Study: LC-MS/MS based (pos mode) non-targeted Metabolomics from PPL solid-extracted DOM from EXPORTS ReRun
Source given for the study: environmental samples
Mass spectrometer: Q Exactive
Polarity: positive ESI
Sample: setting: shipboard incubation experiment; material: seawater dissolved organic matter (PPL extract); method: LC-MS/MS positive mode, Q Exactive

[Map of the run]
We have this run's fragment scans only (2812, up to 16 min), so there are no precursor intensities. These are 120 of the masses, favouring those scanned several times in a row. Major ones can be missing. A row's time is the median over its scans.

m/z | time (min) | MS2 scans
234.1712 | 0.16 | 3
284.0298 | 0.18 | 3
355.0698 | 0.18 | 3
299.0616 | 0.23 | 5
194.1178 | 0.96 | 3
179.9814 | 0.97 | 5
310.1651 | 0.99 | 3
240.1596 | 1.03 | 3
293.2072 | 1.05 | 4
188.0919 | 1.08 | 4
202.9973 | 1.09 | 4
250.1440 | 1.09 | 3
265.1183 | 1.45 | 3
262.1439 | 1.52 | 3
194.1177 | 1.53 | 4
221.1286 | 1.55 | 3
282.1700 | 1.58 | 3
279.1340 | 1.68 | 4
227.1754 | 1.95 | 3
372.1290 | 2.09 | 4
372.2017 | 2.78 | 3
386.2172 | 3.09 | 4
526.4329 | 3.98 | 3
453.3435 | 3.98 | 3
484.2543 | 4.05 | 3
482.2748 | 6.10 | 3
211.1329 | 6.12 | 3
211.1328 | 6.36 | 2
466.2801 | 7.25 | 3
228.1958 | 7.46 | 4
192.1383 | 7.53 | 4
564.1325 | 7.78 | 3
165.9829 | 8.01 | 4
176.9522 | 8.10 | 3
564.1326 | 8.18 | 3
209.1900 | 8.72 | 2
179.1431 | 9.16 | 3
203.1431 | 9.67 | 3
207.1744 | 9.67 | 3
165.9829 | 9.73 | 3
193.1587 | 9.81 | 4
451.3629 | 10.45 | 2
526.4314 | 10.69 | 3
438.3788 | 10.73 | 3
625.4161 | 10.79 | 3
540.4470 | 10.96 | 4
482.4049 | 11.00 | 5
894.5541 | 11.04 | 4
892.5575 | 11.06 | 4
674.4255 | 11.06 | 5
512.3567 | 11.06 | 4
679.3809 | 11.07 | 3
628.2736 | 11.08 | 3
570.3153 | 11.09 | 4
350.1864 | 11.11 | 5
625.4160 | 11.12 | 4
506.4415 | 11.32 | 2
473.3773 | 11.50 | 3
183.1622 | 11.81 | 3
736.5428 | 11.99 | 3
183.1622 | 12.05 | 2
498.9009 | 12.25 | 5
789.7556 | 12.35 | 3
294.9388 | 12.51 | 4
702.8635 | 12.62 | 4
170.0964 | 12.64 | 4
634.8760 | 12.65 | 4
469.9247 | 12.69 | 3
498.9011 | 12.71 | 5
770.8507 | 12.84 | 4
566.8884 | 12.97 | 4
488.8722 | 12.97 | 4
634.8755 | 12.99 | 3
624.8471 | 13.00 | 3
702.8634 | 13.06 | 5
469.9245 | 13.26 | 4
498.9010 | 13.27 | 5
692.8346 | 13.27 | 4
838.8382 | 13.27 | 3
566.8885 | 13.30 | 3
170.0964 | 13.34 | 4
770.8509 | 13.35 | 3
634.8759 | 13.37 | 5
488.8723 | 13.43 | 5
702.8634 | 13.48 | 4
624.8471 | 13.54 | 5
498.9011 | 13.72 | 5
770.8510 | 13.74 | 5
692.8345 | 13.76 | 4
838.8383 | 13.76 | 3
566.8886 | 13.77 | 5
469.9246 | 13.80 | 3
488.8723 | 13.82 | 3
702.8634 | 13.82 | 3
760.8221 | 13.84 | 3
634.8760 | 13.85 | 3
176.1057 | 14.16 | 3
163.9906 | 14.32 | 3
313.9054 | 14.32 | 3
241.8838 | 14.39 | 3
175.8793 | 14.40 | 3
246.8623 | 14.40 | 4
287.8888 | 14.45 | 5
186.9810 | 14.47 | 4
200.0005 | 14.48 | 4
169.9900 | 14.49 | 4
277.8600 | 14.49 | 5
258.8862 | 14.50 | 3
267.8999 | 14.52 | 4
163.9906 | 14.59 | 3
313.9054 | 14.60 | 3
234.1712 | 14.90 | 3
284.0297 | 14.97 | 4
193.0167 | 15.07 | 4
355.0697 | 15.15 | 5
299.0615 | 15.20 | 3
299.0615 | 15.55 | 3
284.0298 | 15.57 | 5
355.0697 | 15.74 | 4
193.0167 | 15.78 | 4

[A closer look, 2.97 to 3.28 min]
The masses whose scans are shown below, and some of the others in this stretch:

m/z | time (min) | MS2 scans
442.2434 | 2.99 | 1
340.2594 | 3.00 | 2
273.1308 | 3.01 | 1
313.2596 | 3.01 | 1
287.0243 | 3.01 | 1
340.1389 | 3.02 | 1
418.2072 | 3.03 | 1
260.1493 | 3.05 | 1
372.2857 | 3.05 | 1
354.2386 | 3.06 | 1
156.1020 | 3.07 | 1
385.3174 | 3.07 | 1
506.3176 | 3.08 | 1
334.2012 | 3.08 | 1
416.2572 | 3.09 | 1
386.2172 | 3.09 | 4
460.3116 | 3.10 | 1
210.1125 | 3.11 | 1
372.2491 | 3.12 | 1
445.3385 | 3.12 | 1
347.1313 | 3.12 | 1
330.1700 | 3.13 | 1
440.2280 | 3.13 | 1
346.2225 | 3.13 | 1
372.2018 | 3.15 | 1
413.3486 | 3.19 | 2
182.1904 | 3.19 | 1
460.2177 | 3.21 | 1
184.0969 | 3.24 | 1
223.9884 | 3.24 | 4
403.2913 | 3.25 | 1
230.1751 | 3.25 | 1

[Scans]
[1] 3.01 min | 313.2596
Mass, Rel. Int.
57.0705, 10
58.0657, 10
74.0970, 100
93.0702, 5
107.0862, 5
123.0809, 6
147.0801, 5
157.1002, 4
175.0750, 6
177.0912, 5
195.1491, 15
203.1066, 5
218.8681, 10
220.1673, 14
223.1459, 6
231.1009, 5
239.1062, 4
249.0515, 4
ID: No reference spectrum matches. Tentative formulas, best first: C16H33N4O2+, score 0.11. Small ions: 74.0970 C4H12N+.

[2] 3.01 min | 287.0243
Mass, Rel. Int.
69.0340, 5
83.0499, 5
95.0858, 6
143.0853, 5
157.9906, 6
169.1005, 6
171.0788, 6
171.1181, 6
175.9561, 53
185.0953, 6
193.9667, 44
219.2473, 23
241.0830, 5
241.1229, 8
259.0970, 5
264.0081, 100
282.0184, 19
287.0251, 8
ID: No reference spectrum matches. Formula: undetermined. Small ions: 69.0340 C4H5O+.

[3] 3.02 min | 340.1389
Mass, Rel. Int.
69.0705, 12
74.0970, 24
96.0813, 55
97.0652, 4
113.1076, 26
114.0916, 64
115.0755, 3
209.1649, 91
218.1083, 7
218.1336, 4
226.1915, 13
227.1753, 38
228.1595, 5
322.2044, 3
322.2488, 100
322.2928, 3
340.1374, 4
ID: Composition C16H22NO7+; not identified further. A better scan would help confirm this. Much of the strong signal is not assigned to this ion.

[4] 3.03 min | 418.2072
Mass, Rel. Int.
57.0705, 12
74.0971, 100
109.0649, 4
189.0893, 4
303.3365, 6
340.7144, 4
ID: Best ion formula, uncertain: C19H32NO9+. Another ion of the same compound would help confirm this. Estimated probability 0.76.
Peak assignments: 57.0705: C4H9+ | 74.0971: C4H12N+

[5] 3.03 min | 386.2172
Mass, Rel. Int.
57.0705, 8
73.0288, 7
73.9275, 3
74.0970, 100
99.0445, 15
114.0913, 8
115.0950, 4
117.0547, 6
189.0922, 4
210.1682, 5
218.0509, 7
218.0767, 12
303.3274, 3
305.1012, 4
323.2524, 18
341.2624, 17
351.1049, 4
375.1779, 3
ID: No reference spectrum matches. Tentative formulas, best first: C19H32NO7+, score 0.36. Small ions: 117.0547 C5H9O3+, 114.0913 C6H12NO+, 99.0445 C5H7O2+, 74.0970 C4H12N+, 73.0288 C3H5O2+.

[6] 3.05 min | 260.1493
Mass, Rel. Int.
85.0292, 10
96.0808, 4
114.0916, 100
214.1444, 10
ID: Ion C12H22NO5+, likely [M+H]+ of C12H21NO5; structure open. Estimated probability 0.98.
Peak assignments: 85.0292: C4H5O2+ | 114.0916: C6H12NO+ | 214.1444: C11H20NO3+ (CH2O2 lost)
Possible structures for C12H21NO5 [M+H]+ (probability): 6-(5-carboxypentylamino)-6-oxohexanoic acid, O=C(O)CCCCCNC(=O)CCCCC(=O)O, p=0.46 | 6-(6-aminohexanoyloxy)-6-oxohexanoic acid, NCCCCCC(=O)OC(=O)CCCCC(=O)O, p=0.07 | something else, p=0.47

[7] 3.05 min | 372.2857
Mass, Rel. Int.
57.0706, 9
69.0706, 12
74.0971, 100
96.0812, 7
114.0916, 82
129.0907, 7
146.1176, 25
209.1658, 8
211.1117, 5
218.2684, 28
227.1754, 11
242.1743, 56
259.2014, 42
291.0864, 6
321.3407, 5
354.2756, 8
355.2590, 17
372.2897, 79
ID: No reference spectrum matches. Formula: undetermined. Mass differences fit NH3 to 355.2590. Small ions: 146.1176 C7H16NO2+, 114.0916 C6H12NO+, 96.0812 C6H10N+.

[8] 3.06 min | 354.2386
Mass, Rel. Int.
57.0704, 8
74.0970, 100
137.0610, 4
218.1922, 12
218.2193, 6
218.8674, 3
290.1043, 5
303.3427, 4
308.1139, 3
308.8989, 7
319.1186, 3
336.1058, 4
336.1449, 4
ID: Best ion formula, uncertain: C18H32N3O4+. Estimated probability 0.64.
Peak assignments: 57.0704: C4H9+ | 74.0970: C4H12N+

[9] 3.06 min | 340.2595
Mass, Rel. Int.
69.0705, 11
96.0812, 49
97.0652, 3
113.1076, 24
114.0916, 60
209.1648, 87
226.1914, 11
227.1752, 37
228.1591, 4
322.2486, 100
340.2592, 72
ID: Composition C18H34N3O3+; not identified further. Estimated probability 0.99. Class: Lactams.
Peak assignments: 69.0705: C5H9+ | 96.0812: C6H10N+ | 113.1076: C6H13N2+ | 114.0916: C6H12NO+ | 209.1648: C12H21N2O+ | 226.1914: C12H24N3O+ | 227.1752: C12H23N2O2+ | 322.2486: C18H32N3O2+ (H2O lost) | 340.2592: C18H34N3O3+ precursor

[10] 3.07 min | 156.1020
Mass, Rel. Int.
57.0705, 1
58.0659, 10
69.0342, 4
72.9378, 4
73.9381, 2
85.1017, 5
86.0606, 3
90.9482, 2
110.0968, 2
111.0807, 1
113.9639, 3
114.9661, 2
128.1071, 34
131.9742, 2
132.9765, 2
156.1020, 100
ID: Ion C8H14NO2+, likely [M+H]+ of C8H13NO2; structure open. Estimated probability 0.87.
Peak assignments: 58.0659: C3H8N+ (C5H6O2 lost) | 69.0342: C4H5O+ (C4H9NO lost) | 85.1017: C6H13+ (C2HNO2 lost) | 86.0606: C4H8NO+ (C4H6O lost) | 110.0968: C7H12N+ (CH2O2 lost) | 128.1071: C7H14NO+ (CO lost) | 156.1020: C8H14NO2+ precursor
Possible structures for C8H13NO2 [M+H]+ (probability): 3,3,4,4-tetramethylpyrrolidine-2,5-dione, CC1(C)C(=O)NC(=O)C1(C)C, p=0.12 | 3-methyl-4-propan-2-ylpyrrolidine-2,5-dione, CC(C)C1C(=O)NC(=O)C1C, p=0.03 | something else, p=0.85

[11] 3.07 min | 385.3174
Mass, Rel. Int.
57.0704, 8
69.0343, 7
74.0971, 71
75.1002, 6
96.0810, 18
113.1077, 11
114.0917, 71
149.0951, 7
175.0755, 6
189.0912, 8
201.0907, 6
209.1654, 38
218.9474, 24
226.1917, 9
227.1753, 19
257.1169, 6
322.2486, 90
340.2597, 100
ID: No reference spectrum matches. Formula: undetermined. Mass differences fit C2H7N to 340.2597. Small ions: 114.0917 C6H12NO+, 113.1077 C6H13N2+, 96.0810 C6H10N+, 57.0704 C4H9+.

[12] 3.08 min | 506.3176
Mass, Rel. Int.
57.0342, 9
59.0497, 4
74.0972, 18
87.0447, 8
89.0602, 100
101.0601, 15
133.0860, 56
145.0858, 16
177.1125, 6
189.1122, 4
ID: Ion C21H48NO12+, likely [M+NH4]+ of C21H44O12; structure open. Estimated probability 0.97.
Peak assignments: 57.0342: C3H5O+ | 59.0497: C3H7O+ | 87.0447: C4H7O2+ | 89.0602: C4H9O2+ | 101.0601: C5H9O2+ | 133.0860: C6H13O3+ | 145.0858: C7H13O3+ | 177.1125: C8H17O4+
Possible structures for C21H44O12 [M+NH4]+ (probability): OCCOCCOCCOCCOCCOCC(O)COCCOCCOCCOCCO (in silico), p=0.06 | OCCOCCOCCOCCOCCOCCOCC(O)COCCOCCOCCO (in silico), p=0.06 | something else, p=0.88

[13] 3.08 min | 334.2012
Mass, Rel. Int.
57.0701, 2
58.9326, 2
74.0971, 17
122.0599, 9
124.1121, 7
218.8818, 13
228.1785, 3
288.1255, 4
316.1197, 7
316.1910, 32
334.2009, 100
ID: Ion C19H28NO4+, likely [M+H]+ of C19H27NO4; structure open. Estimated probability 0.73.
Peak assignments: 57.0701: C4H9+ | 74.0971: C4H12N+ | 122.0599: C7H8NO+ | 124.1121: C8H14N+ | 316.1910: C19H26NO3+ (H2O lost) | 334.2009: C19H28NO4+ precursor

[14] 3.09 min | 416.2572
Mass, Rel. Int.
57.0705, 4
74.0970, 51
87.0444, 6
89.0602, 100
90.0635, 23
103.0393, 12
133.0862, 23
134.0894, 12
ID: [M+H]+ of C18H38O10; best candidate, uncertain: Nonaethylene glycol, OCCOCCOCCOCCOCCOCCOCCOCCOCCO. The selected precursor is its M+1 isotope peak. Estimated probability 0.59.

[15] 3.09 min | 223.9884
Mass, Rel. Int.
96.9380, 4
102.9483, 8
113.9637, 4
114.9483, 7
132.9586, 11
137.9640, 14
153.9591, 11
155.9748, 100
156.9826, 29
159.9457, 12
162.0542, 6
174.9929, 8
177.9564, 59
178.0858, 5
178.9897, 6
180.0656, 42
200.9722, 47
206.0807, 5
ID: Likely inorganic or metal-containing ion. Estimated probability 0.80.

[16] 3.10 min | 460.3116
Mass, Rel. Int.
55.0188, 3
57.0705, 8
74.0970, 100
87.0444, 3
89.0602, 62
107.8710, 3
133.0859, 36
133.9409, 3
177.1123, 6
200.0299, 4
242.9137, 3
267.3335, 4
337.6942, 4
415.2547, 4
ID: Best ion formula, uncertain: C20H46NO10+. Estimated probability 0.57.
Peak assignments: 57.0705: C4H9+ | 89.0602: C4H9O2+ | 133.0859: C6H13O3+ | 177.1123: C8H17O4+ | 415.2547: C18H39O10+ (C2H7N lost)

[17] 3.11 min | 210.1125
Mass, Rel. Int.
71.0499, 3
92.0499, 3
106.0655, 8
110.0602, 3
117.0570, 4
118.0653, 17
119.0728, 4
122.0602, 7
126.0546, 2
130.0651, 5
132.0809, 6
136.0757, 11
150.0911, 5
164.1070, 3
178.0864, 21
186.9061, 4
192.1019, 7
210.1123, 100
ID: Ion C11H16NO3+, likely [M+H]+ of C11H15NO3; structure open. Estimated probability 0.72.
Peak assignments: 71.0499: C4H7O+ | 92.0499: C6H6N+ | 106.0655: C7H8N+ | 110.0602: C6H8NO+ | 117.0570: C8H7N+• | 118.0653: C8H8N+ (C3H8O3 lost) | 119.0728: C8H9N+• | 122.0602: C7H8NO+ (C4H8O2 lost) | 126.0546: C6H8NO2+ (C5H8O lost) | 130.0651: C9H8N+ | 132.0809: C9H10N+ (C2H6O3 lost) | 136.0757: C8H10NO+ (C3H6O2 lost) | 150.0911: C9H12NO+ (C2H4O2 lost) | 164.1070: C10H14NO+ (CH2O2 lost) | 178.0864: C10H12NO2+ (CH4O lost) | 192.1019: C11H14NO2+ (H2O lost) | 210.1123: C11H16NO3+ precursor
Possible structures for C11H15NO3 [M+H]+ (probability): methyl 5-(1-oxidopyridin-1-ium-3-yl)pentanoate, COC(=O)CCCCc1ccc[n+]([O-])c1, p=0.30 | something else, p=0.70

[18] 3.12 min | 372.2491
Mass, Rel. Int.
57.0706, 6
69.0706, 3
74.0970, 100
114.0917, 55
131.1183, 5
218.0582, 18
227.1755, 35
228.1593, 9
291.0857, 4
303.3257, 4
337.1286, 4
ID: Ion C18H34N3O5+, likely [M+H]+ of C18H33N3O5; structure open. Estimated probability 0.82.
Peak assignments: 57.0706: C4H9+ | 74.0970: C4H12N+ | 114.0917: C6H12NO+ | 131.1183: C6H15N2O+ | 227.1755: C12H23N2O2+ | 228.1593: C12H22NO3+

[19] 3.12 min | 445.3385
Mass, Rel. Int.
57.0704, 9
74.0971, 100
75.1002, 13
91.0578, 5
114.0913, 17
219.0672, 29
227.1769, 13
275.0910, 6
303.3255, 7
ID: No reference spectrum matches. Formula: undetermined. Small ions: 114.0913 C6H12NO+, 57.0704 C4H9+.

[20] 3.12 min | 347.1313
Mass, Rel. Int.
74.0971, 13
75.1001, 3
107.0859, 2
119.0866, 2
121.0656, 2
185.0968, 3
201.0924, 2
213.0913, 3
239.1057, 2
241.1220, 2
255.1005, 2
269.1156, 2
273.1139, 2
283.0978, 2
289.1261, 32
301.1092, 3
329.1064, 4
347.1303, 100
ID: [M+Na]+ of C13H24O9; best candidate, uncertain: COC(=O)COCCOCCOCCOCCOCC(=O)O. Estimated probability 0.52. Class: Carboxylic acids and derivatives. Another ion of the same compound would help confirm this.
Peak assignments: 107.0859: C8H11+ | 119.0866: C9H11+ | 121.0656: C8H9O+ | 185.0968: C13H13O+ | 289.1261: C11H22NaO7+ (C2H2O2 lost) | 347.1303: C13H24NaO9+ precursor

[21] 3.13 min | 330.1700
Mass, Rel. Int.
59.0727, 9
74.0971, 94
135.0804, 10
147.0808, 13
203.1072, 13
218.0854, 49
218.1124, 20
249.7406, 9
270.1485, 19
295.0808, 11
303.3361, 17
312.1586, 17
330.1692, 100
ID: Best ion formula, uncertain: C19H24NO4+. Estimated probability 0.79.
Peak assignments: 74.0971: C4H12N+ | 135.0804: C9H11O+ | 147.0808: C10H11O+ | 203.1072: C13H15O2+ | 270.1485: C17H20NO2+ (C2H4O2 lost) | 330.1692: C19H24NO4+ precursor

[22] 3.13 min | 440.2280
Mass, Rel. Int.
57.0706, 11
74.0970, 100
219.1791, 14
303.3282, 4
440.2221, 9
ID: Best ion formula, uncertain: C22H34NO8+. Another ion of the same compound would help confirm this. Estimated probability 0.83.
Peak assignments: 57.0706: C4H9+ | 74.0970: C4H12N+

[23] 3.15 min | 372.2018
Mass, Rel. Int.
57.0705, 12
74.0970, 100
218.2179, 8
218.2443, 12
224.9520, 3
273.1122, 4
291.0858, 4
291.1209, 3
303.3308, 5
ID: Composition C18H30NO7+; not identified further. Another ion of the same compound would help confirm this. Estimated probability 0.93.
Peak assignments: 57.0705: C4H9+ | 74.0970: C4H12N+ | 273.1122: C16H17O4+

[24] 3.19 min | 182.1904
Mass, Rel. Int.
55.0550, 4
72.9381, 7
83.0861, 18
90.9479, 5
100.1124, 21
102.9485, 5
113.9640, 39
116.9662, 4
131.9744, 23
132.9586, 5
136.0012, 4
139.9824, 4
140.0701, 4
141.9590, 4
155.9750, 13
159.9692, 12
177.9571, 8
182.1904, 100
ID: Best ion formula, uncertain: C12H24N+.

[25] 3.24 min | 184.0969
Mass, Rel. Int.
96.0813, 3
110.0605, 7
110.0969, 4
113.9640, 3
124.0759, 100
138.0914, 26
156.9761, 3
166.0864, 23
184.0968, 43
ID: Ion C9H14NO3+, likely [M+H]+ of C9H13NO3; structure open. Estimated probability 0.90.
Peak assignments: 110.0605: C6H8NO+ (C3H6O2 lost) | 124.0759: C7H10NO+ (C2H4O2 lost) | 138.0914: C8H12NO+ (CH2O2 lost) | 166.0864: C9H12NO2+ (H2O lost) | 184.0968: C9H14NO3+ precursor
Possible structures for C9H13NO3 [M+H]+ (probability): CC1(C)OC(=O)C2C(=O)NCCC21, p=0.07 | O=C(O)CC12CCCN1C(=O)CC2 (in silico), p=0.04 | something else, p=0.89

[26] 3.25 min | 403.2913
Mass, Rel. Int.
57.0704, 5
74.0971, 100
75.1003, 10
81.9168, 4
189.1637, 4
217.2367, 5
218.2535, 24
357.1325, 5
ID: Best ion formula, uncertain: C19H39N4O5+. Another ion of the same compound would help confirm this. Estimated probability 0.73.
Peak assignments: 57.0704: C4H9+ | 74.0971: C4H12N+ | 189.1637: C14H21+

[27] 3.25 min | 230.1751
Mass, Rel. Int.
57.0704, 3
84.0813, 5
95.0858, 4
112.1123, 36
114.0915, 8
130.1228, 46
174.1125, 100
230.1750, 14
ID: [M+H]+ of C12H23NO3, probably Icaridin, CCC(C)OC(=O)N1CCCCC1CCO. Estimated probability 0.81. Class: Piperidines.
Peak assignments: 84.0813: C5H10N+ tetrahydropyridinium (piperidine type) | 95.0858: C7H11+ | 112.1123: C7H14N+ | 114.0915: C6H12NO+ | 130.1228: C7H16NO+ (*N1CCCCC1CCO) | 174.1125: C8H16NO3+ (*OC(=O)N1CCCCC1CCO) | 230.1750: C12H24NO3+ precursor
Possible structures for C12H23NO3 [M+H]+ (probability): Icaridin, CCC(C)OC(=O)N1CCCCC1CCO, p=0.81 | something else, p=0.19

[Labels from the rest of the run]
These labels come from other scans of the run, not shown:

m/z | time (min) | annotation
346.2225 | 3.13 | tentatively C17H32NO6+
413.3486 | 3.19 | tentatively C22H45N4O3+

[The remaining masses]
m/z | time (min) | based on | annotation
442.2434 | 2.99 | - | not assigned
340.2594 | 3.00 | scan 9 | C18H34N3O3+
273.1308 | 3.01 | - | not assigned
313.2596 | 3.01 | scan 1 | not assigned
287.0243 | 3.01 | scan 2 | not assigned
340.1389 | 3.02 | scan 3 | probably C16H22NO7+ (the spectrum may be mixed)
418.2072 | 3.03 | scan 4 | tentatively C19H32NO9+
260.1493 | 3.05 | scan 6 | probably C12H21NO5 [M+H]+
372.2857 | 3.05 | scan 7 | not assigned
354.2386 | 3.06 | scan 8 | tentatively C18H32N3O4+
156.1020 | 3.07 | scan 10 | probably C8H13NO2 [M+H]+
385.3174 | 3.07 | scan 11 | not assigned
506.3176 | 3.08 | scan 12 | probably C21H44O12 [M+NH4]+, in a PEG-type series, so probably a contaminant
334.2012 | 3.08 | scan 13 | probably C19H27NO4 [M+H]+
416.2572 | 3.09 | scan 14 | perhaps an isotope peak of C18H39O10+
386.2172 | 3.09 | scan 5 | not assigned
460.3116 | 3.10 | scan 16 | tentatively C20H46NO10+, in a PEG-type series, so probably a contaminant
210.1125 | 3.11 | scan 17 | probably C11H15NO3 [M+H]+
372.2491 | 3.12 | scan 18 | probably C18H33N3O5 [M+H]+
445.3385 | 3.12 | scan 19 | not assigned
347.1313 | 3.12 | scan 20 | tentatively COC(=O)COCCOCCOCCOCCOCC(=O)O, C13H24O9 [M+Na]+, usually a lab contaminant
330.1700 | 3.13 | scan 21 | tentatively C19H24NO4+
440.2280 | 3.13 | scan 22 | tentatively C22H34NO8+
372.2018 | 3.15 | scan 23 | probably C18H30NO7+
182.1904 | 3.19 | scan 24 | tentatively C12H24N+
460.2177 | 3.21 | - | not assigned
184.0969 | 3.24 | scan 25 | probably C9H13NO3 [M+H]+
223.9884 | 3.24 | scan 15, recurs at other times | probably an inorganic or metal-containing ion (perhaps background, or a peak's tail)
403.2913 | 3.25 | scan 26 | tentatively C19H39N4O5+
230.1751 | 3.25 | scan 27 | likely Icaridin, C12H23NO3 [M+H]+